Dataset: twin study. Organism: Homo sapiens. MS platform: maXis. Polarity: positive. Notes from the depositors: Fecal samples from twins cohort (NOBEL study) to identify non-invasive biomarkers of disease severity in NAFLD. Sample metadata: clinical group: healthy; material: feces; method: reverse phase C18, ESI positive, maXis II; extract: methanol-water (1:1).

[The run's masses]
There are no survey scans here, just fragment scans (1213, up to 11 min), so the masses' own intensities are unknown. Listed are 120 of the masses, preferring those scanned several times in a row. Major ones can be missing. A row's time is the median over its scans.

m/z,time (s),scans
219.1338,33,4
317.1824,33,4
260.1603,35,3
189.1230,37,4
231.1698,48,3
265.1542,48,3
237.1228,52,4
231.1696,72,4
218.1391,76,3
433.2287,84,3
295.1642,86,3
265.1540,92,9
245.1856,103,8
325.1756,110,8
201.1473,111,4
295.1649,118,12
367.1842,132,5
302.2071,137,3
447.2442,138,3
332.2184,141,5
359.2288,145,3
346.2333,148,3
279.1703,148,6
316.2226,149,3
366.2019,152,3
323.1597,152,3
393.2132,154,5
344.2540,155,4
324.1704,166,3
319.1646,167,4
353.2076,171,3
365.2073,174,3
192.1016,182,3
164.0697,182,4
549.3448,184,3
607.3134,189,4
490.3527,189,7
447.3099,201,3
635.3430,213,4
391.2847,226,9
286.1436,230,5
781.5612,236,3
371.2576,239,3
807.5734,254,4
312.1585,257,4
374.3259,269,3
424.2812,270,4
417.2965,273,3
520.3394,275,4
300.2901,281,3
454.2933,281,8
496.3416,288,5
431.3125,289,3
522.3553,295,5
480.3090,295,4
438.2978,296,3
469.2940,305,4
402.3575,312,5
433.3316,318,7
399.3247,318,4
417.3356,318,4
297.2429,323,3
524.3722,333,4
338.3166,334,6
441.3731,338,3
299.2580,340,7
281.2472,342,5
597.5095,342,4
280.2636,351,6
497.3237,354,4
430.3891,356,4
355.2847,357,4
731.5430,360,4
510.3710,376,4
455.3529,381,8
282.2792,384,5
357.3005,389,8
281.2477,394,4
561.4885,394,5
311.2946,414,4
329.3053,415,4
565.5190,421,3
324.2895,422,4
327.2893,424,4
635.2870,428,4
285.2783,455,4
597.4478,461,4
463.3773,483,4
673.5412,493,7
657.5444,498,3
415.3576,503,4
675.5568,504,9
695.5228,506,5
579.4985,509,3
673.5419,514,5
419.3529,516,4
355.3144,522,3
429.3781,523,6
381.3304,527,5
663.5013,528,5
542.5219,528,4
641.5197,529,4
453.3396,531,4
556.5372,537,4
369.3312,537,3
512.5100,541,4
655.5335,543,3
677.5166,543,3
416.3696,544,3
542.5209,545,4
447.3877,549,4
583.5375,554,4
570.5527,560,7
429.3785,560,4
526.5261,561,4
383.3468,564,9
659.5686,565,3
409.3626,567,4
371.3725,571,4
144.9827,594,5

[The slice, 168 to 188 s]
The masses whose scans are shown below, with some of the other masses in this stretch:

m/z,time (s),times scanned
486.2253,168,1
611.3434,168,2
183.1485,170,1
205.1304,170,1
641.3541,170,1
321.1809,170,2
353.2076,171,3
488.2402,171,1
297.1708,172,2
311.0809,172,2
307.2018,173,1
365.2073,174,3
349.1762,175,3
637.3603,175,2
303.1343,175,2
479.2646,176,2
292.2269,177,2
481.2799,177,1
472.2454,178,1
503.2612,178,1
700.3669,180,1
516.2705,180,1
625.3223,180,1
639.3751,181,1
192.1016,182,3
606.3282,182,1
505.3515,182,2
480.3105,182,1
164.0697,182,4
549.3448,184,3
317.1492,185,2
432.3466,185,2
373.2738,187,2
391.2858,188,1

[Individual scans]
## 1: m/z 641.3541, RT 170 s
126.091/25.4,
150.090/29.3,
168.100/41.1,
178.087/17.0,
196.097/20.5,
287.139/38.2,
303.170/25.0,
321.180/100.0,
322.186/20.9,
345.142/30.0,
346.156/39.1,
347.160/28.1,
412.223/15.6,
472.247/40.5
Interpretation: Ion C34H49N4O8+, likely [2M+H]+ of C17H24N2O4; structure open. Another ion of the same compound would help confirm this.
Peak assignments:
- 347.160: C18H23N2O5+
- 346.156: C26H20N+
- 345.142: C18H21N2O5+
- 321.180: C17H25N2O4+
- 303.170: C17H23N2O3+
- 287.139: C16H19N2O3+
- 168.100: C9H14NO2+
- 150.090: C7H10N4+•
- 126.091: C7H12NO+

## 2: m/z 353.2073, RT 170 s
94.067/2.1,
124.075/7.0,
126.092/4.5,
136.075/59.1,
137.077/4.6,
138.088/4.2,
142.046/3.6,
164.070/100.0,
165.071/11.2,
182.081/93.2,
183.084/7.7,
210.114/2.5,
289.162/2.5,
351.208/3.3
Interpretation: Ion formula probably C18H29N2O5+.
Peak assignments:
- 182.081: C9H12NO3+
- 164.070: C9H10NO2+
- 136.075: C8H10NO+
- 124.075: C7H10NO+

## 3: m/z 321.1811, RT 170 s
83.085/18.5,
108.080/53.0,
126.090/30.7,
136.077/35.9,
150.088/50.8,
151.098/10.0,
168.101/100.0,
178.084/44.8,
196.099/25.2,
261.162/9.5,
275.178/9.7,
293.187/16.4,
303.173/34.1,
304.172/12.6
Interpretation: Elutes with scan 1, and the two masses fit one molecule, C17H24N2O4, as [2M+H]+ there and [M+H]+ here. That would make the ion C17H25N2O4+.
Peak assignments:
- 168.101: C9H14NO2+
- 151.098: C9H13NO+•
- 108.080: C7H10N+
- 83.085: C6H11+

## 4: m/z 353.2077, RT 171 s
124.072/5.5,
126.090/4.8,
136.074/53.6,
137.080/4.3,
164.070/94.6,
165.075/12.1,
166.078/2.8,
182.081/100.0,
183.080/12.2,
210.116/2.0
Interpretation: Ion formula probably C18H29N2O5+.
Peak assignments:
- 183.080: C13H11O+
- 182.081: C9H12NO3+
- 164.070: C9H10NO2+
- 136.074: C8H10NO+
- 126.090: C7H12NO+

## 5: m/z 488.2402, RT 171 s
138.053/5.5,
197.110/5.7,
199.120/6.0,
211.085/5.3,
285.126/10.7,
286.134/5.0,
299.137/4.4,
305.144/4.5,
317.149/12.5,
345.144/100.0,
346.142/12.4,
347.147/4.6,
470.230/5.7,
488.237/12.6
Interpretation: Ion formula probably C25H34N3O7+. This scan alone may not settle the call.
Peak assignments:
- 488.237: C25H34N3O7+ precursor
- 346.142: C22H20NO3+
- 345.144: C18H21N2O5+
- 317.149: C17H21N2O4+
- 299.137: C17H19N2O3+
- 211.085: C13H11N2O+

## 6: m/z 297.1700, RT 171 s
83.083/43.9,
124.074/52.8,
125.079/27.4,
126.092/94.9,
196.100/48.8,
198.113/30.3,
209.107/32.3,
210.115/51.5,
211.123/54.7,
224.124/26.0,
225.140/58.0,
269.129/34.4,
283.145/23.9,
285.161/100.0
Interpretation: Ion formula probably C17H21N4O+. This scan alone may not settle the call.

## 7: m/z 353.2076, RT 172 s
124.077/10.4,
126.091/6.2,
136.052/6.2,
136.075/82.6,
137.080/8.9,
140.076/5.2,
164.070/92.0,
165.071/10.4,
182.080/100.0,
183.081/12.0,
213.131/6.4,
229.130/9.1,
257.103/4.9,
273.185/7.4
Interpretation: Ion formula probably C18H29N2O5+.
Peak assignments:
- 182.080: C9H12NO3+
- 164.070: C9H10NO2+
- 136.075: C8H10NO+
- 126.091: C7H12NO+

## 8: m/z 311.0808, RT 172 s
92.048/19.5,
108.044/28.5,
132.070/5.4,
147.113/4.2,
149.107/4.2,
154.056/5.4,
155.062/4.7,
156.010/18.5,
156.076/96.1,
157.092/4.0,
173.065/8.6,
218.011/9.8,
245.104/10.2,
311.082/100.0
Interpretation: Fragments with one fitting formula: 156.076 C6H10N3O2+. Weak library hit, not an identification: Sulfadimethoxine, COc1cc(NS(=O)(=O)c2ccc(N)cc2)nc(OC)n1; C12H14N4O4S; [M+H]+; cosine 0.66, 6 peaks. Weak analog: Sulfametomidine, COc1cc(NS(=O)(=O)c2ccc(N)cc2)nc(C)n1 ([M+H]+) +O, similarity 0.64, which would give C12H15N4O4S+.

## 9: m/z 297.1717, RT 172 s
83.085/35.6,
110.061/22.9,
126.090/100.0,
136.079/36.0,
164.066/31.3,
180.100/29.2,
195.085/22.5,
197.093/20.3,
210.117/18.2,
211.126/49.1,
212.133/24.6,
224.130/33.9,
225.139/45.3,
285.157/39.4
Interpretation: Ion formula probably C17H21N4O+. This scan alone may not settle the call.

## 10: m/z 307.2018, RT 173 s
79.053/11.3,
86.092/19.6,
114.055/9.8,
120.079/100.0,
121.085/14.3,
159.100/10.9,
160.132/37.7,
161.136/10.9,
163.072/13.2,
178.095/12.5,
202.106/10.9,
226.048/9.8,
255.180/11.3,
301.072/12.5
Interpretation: Ion formula probably C17H27N2O3+.

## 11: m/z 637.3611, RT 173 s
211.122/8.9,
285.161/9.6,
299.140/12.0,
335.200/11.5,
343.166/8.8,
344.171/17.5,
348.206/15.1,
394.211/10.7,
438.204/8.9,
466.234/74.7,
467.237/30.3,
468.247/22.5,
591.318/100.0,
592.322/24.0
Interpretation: Ion formula probably C35H49N4O7+.
Peak assignments:
- 591.318: C33H43N4O6+ (loss of C2H6O)
- 468.247: C26H34N3O5+
- 466.234: C26H32N3O5+
- 394.211: C23H28N3O3+
- 348.206: C22H26N3O+
- 344.171: C19H24N2O4+•
- 335.200: C23H27O2+
- 299.140: C20H17N3+•
- 285.161: C22H21+
- 211.122: C14H15N2+

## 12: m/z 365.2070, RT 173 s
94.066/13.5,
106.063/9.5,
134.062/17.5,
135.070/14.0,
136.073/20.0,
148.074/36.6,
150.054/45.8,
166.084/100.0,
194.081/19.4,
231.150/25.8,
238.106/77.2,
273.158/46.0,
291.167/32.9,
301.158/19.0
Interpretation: Ion formula probably C19H29N2O5+. This scan alone may not settle the call.
Peak assignments:
- 273.158: C16H21N2O2+ (loss of C3H8O3)
- 238.106: C12H16NO4+
- 194.081: C10H12NO3+
- 150.054: C8H8NO2+
- 148.074: C9H10NO+

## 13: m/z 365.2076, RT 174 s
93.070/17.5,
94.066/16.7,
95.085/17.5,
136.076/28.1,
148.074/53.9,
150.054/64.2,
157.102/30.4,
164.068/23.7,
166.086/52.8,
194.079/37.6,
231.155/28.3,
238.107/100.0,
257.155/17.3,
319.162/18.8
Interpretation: Ion formula probably C19H29N2O5+. This scan alone may not settle the call.
Peak assignments:
- 238.107: C12H16NO4+
- 194.079: C10H12NO3+
- 166.086: C9H12NO2+
- 150.054: C8H8NO2+
- 136.076: C8H10NO+
- 95.085: C7H11+
- 93.070: C7H9+

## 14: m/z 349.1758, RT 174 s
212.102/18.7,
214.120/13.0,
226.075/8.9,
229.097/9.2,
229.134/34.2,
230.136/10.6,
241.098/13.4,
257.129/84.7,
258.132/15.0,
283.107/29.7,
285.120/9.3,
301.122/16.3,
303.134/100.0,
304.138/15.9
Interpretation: Ion C18H25N2O5+, likely [M+H]+ of C18H24N2O5; structure open. This scan alone may not settle the call.
Peak assignments:
- 303.134: C16H19N2O4+ (loss of C2H6O)
- 283.107: C16H15N2O3+
- 257.129: C15H17N2O2+ (loss of C3H8O3)
- 229.134: C14H17N2O+
- 212.102: C11H16O4+•

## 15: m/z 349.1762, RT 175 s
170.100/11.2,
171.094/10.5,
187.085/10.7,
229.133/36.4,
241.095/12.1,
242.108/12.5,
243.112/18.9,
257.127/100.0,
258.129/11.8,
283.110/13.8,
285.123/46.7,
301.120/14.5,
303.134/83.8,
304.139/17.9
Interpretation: Ion formula probably C18H25N2O5+.
Peak assignments:
- 303.134: C16H19N2O4+ (loss of C2H6O)
- 285.123: C16H17N2O3+
- 257.127: C15H17N2O2+ (loss of C3H8O3)
- 243.112: C14H15N2O2+
- 229.133: C14H17N2O+
- 187.085: C11H11N2O+

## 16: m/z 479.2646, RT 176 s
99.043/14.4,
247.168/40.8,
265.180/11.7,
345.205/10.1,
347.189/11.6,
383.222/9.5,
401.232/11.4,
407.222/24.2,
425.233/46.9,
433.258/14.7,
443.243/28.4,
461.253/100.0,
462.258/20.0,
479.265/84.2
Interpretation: Ion C26H39O8+, likely [M+H]+ of C26H38O8; structure open.
Peak assignments:
- 479.265: C26H39O8+ precursor
- 461.253: C26H37O7+ (loss of H2O)
- 443.243: C26H35O6+ (loss of 2 H2O)
- 433.258: C25H37O6+ (loss of CH2O2)
- 425.233: C26H33O5+ (loss of 3 H2O)
- 407.222: C26H31O4+
- 401.232: C24H33O5+ (loss of C2H6O3)
- 383.222: C24H31O4+
- 345.205: C21H29O4+
- 265.180: C16H25O3+
- 247.168: C16H23O2+
- 99.043: C5H7O2+

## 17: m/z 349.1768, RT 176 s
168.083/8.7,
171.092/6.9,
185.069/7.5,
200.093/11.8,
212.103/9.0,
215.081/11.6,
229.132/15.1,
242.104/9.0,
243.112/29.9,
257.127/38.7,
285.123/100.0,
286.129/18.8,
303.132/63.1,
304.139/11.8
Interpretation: Ion formula probably C18H25N2O5+.
Peak assignments:
- 304.139: C16H20N2O4+•
- 303.132: C16H19N2O4+ (loss of C2H6O)
- 285.123: C16H17N2O3+
- 257.127: C15H17N2O2+ (loss of C3H8O3)
- 243.112: C14H15N2O2+
- 229.132: C14H17N2O+
- 215.081: C12H11N2O2+
- 200.093: C12H12N2O+•

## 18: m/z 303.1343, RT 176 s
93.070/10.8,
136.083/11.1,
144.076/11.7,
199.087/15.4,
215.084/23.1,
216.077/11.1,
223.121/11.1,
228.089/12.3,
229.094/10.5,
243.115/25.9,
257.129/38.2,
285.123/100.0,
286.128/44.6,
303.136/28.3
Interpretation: Ion formula probably C16H19N2O4+.

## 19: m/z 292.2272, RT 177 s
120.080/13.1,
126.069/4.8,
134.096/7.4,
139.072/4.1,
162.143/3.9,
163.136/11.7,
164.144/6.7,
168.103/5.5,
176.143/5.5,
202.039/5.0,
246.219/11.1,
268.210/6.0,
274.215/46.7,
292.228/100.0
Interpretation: Mass differences fit H2O to 274.215. Tentative formulas, best first: C18H30NO2+ 0.93. If right, neutral C18H29NO2, [M+H]+. Under C18H30NO2+: assigned ions: 274.215 C18H28NO+, 176.143 C12H18N+, 134.096 C9H12N+, 120.080 C8H10N+.

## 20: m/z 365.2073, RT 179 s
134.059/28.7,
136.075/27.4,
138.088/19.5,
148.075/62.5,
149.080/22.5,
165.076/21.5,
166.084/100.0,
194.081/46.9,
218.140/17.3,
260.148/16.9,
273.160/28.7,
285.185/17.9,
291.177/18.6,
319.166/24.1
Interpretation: Ion formula probably C19H29N2O5+.

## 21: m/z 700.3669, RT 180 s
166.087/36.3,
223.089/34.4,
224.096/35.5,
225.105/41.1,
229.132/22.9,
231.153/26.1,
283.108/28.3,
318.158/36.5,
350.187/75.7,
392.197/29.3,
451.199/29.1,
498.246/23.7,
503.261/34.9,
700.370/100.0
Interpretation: No annotation.

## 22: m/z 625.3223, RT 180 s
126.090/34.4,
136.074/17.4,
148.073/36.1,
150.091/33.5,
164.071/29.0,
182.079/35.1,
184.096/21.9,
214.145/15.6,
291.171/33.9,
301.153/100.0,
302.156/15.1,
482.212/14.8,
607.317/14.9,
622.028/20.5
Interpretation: Ion formula probably C33H45N4O8+. This spectrum alone may not be enough to confirm it.
Peak assignments:
- 482.212: C25H30N4O6+•
- 301.153: C17H21N2O3+
- 291.171: C16H23N2O3+
- 214.145: C14H18N2+•
- 184.096: C9H14NO3+
- 182.079: C9H12NO3+
- 164.071: C9H10NO2+
- 150.091: C9H12NO+
- 148.073: C7H8N4+•
- 136.074: C8H10NO+
- 126.090: C7H12NO+

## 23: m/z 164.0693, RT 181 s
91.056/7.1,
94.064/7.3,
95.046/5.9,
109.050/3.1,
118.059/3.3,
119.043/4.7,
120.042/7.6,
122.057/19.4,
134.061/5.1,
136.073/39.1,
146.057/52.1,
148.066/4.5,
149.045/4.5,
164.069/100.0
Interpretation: Composition C9H10NO2+; not identified further. This scan alone may not settle the call.

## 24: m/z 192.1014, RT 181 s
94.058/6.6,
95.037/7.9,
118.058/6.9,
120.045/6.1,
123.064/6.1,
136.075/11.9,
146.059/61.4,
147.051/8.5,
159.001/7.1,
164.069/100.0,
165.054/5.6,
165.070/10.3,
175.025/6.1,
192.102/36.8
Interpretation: Mass differences fit C2H4 to 164.069, C2H6O to 146.059. Tentative formulas, best first: C11H14NO2+ 0.86. If right, neutral C11H13NO2, [M+H]+. Under C11H14NO2+: fragment formulas: 164.069 C9H10NO2+, 146.059 C9H8NO+, 136.075 C8H10NO+.

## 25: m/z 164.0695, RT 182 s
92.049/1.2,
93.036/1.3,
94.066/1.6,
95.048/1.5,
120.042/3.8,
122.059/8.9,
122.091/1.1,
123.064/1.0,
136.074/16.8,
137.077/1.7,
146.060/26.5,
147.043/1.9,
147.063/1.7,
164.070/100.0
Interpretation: Ion formula probably C9H10NO2+.
Peak assignments:
- 164.070: C9H10NO2+ precursor
- 147.043: C9H7O2+ (loss of NH3)
- 146.060: C9H8NO+ (loss of H2O)
- 136.074: C8H10NO+ (loss of CO)
- 122.059: C7H8NO+ (loss of C2H2O)
- 95.048: C6H7O+ (loss of C3H3NO)
- 92.049: C6H6N+ (loss of C3H4O2)

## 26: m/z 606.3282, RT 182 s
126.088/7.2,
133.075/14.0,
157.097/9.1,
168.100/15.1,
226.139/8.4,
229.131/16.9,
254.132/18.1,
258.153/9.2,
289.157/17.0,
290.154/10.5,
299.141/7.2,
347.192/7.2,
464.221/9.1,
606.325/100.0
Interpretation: Ion formula probably C33H44N5O6+.
Peak assignments:
- 606.325: C33H44N5O6+ precursor
- 464.221: C31H30NO3+
- 347.192: C14H27N4O6+
- 299.141: C22H19O+
- 289.157: C21H21O+
- 254.132: C8H20N3O6+
- 226.139: C7H20N3O5+
- 168.100: C7H12N4O+•
- 157.097: C7H13N2O2+
- 133.075: C8H9N2+

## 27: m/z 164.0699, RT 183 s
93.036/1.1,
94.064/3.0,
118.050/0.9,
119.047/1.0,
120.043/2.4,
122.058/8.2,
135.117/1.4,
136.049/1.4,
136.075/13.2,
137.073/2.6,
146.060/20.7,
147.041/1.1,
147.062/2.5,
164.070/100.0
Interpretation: Ion formula probably C9H10NO2+.
Peak assignments:
- 164.070: C9H10NO2+ precursor
- 146.060: C9H8NO+ (loss of H2O)
- 136.075: C8H10NO+ (loss of CO)
- 120.043: C7H6NO+ (loss of C2H4O)
- 94.064: C6H8N+ (loss of C3H2O2)

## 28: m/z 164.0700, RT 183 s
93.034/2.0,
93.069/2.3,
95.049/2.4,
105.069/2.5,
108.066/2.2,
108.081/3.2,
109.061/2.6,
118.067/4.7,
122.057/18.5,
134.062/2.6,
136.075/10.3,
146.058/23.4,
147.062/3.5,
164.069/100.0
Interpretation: Composition C9H10NO2+; not identified further. This scan alone may not settle the call.

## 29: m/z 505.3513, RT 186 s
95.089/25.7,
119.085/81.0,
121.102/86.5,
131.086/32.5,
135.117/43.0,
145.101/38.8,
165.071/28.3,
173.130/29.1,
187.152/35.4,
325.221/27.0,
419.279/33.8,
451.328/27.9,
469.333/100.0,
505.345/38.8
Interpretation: Composition C30H49O6+; not identified further.

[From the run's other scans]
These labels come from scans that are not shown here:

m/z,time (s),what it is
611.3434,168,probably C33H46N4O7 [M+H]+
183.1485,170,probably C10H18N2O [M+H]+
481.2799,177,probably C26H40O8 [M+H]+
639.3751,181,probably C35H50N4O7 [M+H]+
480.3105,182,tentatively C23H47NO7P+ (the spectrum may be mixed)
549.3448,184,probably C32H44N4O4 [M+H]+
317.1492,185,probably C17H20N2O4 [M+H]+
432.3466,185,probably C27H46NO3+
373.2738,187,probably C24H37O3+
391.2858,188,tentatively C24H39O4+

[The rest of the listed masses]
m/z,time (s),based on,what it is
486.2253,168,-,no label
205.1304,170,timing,probably [M+Na]+ of the molecule that gives 183.1485 (C10H18N2O)
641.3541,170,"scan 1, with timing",probably [2M+H]+ of the molecule that gives 321.1809 (C17H24N2O4)
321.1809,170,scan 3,probably C17H24N2O4 [M+H]+
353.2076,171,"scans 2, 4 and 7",tentatively C18H29N2O5+
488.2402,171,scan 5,tentatively C25H34N3O7+
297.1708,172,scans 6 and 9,tentatively C17H21N4O+
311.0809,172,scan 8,no label
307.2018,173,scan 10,tentatively C17H27N2O3+
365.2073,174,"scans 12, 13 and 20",tentatively C19H29N2O5+
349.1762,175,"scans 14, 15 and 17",probably C18H24N2O5 [M+H]+
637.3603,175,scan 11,tentatively C35H49N4O7+
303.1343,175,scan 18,tentatively C16H19N2O4+
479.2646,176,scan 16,probably C26H38O8 [M+H]+
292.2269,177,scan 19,no label
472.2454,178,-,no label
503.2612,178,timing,probably [M+Na]+ of the molecule that gives 481.2799 (C26H40O8)
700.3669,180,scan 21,no label
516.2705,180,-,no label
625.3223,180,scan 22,tentatively C33H45N4O8+
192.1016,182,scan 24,no label
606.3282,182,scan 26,tentatively C33H44N5O6+
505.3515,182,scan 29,probably C30H49O6+
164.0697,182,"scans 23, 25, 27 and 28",probably C9H10NO2+

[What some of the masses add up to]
- At 170 s, 2 masses probably come from one molecule, C10H18N2O: 183.1485 [M+H]+ and 205.1304 [M+Na]+.
- At 170 s, 2 masses probably come from one molecule, C17H24N2O4: 321.1809 [M+H]+ and 641.3541 [2M+H]+.
- At 177 s, 2 masses probably come from one molecule, C26H40O8: 481.2799 [M+H]+ and 503.2612 [M+Na]+.